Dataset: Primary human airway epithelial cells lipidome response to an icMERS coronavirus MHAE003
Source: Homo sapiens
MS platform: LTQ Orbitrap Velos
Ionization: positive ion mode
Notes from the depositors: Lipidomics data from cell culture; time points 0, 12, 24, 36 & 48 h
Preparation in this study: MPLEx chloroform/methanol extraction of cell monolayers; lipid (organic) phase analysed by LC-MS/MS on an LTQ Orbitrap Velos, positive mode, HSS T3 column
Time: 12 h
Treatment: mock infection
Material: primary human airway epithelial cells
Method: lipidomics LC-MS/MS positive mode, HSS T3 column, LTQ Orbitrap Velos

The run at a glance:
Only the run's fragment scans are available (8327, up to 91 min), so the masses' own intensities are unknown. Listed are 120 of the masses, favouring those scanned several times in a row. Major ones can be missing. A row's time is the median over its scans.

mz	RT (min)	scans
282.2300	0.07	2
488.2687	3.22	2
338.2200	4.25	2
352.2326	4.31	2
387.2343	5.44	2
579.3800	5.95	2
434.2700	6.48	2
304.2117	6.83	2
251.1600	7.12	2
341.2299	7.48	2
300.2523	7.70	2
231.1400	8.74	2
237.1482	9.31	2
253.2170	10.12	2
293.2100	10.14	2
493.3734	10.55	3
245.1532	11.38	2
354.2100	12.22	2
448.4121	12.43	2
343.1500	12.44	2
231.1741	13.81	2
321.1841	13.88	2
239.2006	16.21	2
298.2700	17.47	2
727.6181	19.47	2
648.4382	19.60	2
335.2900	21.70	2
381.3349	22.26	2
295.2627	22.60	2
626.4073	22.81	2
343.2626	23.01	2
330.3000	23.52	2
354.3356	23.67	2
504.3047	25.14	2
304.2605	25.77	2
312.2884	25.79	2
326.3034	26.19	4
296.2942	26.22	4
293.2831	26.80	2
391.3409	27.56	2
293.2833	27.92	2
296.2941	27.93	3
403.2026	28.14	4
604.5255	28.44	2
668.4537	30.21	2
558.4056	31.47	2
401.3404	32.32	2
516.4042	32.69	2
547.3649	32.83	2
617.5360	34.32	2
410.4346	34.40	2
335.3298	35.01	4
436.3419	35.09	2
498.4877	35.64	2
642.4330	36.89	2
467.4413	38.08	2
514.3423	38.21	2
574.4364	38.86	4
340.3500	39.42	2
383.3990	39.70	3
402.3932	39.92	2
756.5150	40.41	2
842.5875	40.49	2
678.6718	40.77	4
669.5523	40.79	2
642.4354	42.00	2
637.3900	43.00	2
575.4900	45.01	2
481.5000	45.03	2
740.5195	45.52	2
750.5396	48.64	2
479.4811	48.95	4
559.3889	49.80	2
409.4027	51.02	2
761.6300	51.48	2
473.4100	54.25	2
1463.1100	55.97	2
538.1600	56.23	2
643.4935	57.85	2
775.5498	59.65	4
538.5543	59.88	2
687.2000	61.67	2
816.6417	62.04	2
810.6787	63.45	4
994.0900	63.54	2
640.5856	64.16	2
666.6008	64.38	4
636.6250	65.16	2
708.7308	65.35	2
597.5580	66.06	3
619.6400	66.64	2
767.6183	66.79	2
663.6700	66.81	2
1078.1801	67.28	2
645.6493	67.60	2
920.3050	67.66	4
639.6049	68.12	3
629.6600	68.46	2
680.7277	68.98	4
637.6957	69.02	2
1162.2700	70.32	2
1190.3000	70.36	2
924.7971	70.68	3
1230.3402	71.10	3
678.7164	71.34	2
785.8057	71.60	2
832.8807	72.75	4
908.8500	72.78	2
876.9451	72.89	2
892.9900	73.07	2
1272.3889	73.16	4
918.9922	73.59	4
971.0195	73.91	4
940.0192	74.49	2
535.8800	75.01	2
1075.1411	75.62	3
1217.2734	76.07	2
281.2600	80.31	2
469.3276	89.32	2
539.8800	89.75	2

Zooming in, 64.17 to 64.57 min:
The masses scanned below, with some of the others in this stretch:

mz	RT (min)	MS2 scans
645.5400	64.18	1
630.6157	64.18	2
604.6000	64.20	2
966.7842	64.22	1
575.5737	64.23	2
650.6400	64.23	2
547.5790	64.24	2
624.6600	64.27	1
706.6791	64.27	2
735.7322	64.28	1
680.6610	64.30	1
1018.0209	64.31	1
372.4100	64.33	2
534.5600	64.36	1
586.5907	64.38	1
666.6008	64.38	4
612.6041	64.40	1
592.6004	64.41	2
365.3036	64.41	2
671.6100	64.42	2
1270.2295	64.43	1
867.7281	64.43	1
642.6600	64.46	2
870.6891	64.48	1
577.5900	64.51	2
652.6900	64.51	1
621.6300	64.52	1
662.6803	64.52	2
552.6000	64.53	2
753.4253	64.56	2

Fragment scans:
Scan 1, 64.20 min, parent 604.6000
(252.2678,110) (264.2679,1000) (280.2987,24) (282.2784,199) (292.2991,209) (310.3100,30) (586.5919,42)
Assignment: Cer 18:1;O2/22:0, C40H79NO3, [M+H-H2O]+; ceramide by its class-specific fragments. Double-bond positions are not determined.

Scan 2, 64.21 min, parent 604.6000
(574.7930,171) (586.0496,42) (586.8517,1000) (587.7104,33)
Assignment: The ion is C40H78NO2+. A better scan would help confirm this. Much of the strong signal is not assigned to this ion.

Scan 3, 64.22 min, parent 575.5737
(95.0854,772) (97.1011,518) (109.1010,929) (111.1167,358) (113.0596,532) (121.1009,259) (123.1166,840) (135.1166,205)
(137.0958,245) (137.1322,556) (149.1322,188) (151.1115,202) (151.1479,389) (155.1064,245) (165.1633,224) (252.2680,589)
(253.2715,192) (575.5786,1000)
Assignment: Best ion formula, uncertain: C39H75O2+. Confidence 0.56.

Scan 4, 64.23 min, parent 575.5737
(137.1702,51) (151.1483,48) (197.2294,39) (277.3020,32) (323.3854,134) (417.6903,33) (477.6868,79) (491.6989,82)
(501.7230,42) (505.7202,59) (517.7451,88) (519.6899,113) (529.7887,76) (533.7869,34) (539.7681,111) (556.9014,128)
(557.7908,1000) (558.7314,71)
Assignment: Reads as inorganic or metal-containing ion. Confidence 0.65.

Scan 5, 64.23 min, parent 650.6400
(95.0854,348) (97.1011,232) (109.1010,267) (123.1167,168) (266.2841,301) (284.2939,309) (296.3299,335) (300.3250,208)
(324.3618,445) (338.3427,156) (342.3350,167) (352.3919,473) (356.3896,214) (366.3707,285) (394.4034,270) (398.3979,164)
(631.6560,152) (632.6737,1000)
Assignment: The ion is C42H84NO3+. Confidence 0.99. Likely class: Sphingolipids.

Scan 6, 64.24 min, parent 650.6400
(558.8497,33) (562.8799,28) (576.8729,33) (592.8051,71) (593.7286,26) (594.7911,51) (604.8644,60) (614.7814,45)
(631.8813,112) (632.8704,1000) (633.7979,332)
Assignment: Reads as inorganic or metal-containing ion. Confidence 0.65.

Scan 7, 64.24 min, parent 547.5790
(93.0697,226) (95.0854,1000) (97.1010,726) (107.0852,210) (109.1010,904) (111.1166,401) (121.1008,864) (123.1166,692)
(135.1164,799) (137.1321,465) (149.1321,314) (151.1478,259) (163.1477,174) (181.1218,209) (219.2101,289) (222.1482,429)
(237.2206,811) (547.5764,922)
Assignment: Fragments with one fitting formula: 135.1164 C10H15+, 121.1008 C9H13+, 109.1010 C8H13+, 97.1010 C7H13+, 95.0854 C7H11+. Tentative formulas, best first: C38H75O+, score 0.55. If right, neutral C38H74O, [M+H]+. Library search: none.

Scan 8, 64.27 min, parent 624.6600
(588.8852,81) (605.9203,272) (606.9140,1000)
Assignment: Best ion formula, uncertain: C41H86NO2+. A better scan would help confirm this.

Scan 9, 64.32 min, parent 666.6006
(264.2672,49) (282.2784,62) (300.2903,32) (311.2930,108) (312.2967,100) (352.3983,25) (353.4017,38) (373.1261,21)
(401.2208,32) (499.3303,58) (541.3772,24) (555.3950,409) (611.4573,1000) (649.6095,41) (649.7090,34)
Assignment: Best ion formula, uncertain: C41H80NO5+. Much of the strong signal is not assigned to this ion.

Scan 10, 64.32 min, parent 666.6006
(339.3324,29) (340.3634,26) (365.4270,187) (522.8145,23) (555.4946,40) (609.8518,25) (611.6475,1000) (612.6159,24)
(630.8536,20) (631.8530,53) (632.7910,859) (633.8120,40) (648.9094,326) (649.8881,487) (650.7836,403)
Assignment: The ion is C41H80NO5+. A better scan would help confirm this. Much of the strong signal is not assigned to this ion.

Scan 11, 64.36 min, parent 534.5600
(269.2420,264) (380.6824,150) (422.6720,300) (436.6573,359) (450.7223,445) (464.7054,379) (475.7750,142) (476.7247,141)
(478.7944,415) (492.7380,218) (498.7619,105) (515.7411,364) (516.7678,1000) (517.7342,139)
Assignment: Reads as inorganic or metal-containing ion. Confidence 0.65.

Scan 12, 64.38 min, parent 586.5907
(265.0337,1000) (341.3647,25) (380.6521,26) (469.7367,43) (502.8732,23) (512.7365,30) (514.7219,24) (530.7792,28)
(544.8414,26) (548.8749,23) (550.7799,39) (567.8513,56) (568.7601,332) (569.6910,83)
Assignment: Reads as inorganic or metal-containing ion. Confidence 0.65.

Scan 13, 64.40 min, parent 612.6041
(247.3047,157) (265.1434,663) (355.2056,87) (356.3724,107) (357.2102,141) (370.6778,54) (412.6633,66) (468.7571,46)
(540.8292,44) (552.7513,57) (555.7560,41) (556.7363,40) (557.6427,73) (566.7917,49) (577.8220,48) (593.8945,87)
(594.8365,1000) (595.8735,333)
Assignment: Reads as inorganic or metal-containing ion. Confidence 0.65.

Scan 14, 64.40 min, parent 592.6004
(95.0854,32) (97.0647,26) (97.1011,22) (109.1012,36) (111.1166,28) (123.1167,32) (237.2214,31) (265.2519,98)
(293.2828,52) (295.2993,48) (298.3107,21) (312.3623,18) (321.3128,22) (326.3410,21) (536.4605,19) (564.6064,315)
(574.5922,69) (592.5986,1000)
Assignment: The ion is C39H78NO2+. Confidence 0.98.

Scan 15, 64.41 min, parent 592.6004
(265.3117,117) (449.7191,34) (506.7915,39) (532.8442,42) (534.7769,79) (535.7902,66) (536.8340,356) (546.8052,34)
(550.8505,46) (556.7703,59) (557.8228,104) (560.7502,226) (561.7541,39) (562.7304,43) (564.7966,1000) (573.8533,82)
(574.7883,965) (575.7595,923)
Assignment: Reads as inorganic or metal-containing ion. Confidence 0.65.

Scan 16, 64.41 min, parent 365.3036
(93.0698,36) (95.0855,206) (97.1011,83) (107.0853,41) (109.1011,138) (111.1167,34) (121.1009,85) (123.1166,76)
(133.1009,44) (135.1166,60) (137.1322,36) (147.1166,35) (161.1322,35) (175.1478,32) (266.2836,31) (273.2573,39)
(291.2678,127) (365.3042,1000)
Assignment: The ion is C23H41O3+. Confidence 1.00. Likely class: Glycerolipids.

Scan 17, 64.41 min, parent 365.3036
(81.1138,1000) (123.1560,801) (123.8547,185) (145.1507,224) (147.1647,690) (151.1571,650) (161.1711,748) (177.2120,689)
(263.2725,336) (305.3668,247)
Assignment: Best ion formula, uncertain: C23H41O3+. Much of the strong signal is not assigned to this ion.

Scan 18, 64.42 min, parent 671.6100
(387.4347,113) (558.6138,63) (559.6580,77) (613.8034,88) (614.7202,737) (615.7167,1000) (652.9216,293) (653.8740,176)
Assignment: Reads as inorganic or metal-containing ion. Confidence 0.65.

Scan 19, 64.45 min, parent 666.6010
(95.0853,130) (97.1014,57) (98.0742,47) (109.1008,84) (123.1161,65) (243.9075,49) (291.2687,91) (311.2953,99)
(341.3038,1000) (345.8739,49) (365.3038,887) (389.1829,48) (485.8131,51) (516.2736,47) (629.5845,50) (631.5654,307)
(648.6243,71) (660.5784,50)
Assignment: Fragments are those of a diacylglycerol. Mass fits DG 18:0_20:2, C41H76O5, as [M+NH4]+.

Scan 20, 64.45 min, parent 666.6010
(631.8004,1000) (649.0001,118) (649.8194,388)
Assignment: The ion is C41H80NO5+. A better scan would help confirm this. Much of the strong signal is not assigned to this ion.

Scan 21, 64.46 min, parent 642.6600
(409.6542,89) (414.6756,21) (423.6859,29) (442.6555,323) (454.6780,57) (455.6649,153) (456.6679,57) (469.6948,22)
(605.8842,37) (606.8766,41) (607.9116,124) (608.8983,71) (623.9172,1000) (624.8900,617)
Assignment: Reads as inorganic or metal-containing ion. Confidence 0.65.

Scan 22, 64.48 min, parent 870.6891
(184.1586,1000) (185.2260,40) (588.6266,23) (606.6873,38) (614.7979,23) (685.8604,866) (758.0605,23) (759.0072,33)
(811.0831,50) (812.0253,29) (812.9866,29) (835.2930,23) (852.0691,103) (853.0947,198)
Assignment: Best ion formula, uncertain: C50H97NO8P+. A better scan would help confirm this. Much of the strong signal is not assigned to this ion.

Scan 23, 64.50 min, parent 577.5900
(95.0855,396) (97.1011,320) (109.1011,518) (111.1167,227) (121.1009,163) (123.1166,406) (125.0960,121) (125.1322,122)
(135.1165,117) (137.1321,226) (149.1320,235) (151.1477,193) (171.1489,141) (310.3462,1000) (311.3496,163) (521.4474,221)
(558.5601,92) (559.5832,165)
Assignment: C39H77O2+; most likely C39H76O2 as [M+H]+. No structure assigned. Confidence 0.78.

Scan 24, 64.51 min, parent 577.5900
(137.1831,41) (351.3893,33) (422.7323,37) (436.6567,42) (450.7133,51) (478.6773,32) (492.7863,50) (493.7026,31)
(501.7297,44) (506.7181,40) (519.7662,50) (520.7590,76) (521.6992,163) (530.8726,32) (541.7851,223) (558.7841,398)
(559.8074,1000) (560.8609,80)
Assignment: Reads as inorganic or metal-containing ion. Confidence 0.65.

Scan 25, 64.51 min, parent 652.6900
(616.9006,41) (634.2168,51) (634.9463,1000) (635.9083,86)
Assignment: Reads as inorganic or metal-containing ion. Confidence 0.65.

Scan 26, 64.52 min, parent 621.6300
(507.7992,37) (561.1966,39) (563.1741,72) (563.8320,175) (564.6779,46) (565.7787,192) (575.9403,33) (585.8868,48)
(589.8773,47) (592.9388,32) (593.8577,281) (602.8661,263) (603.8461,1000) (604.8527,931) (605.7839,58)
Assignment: Reads as inorganic or metal-containing ion. Confidence 0.65.

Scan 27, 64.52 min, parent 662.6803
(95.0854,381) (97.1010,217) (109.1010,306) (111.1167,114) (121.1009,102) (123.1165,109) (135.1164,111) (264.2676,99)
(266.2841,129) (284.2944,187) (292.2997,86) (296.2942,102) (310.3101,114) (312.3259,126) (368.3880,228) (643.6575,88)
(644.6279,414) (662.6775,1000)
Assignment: Reads as inorganic or metal-containing ion. A better scan would help confirm this. Confidence 0.78.

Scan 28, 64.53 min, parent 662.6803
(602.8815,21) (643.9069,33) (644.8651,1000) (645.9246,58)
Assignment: Reads as inorganic or metal-containing ion. Confidence 0.80.

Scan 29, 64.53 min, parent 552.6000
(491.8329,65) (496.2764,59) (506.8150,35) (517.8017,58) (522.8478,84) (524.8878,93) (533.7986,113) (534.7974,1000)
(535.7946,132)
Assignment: Reads as inorganic or metal-containing ion. Confidence 0.65.

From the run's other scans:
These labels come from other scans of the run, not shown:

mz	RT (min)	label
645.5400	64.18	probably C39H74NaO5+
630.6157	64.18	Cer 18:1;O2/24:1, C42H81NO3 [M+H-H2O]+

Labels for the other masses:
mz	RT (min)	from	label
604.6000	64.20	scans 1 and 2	Cer 18:1;O2/22:0, C40H79NO3 [M+H-H2O]+
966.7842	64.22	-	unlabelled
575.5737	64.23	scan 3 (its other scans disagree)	tentatively C39H75O2+
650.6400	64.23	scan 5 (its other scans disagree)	C42H84NO3+
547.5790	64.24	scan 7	unlabelled
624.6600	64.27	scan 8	tentatively C41H86NO2+
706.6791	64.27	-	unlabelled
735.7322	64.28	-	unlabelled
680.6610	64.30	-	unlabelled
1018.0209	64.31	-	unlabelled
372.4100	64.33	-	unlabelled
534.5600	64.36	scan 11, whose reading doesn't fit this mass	unlabelled
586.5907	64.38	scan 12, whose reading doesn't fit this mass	unlabelled
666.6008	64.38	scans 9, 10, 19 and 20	DG 18:0_20:2, C41H76O5 [M+NH4]+
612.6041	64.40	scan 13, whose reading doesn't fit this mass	unlabelled
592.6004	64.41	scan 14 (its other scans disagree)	C39H78NO2+
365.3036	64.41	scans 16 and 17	C23H41O3+
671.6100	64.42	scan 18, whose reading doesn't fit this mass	unlabelled
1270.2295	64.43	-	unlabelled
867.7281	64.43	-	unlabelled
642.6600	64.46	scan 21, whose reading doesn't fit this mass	unlabelled
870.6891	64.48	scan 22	tentatively C50H97NO8P+ (the spectrum may be mixed)
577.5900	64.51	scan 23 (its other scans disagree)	probably C39H76O2 [M+H]+
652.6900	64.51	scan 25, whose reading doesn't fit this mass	unlabelled
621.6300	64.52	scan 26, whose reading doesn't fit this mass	unlabelled
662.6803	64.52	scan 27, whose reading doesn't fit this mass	unlabelled
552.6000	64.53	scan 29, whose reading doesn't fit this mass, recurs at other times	unlabelled (perhaps background, or a peak's tail)
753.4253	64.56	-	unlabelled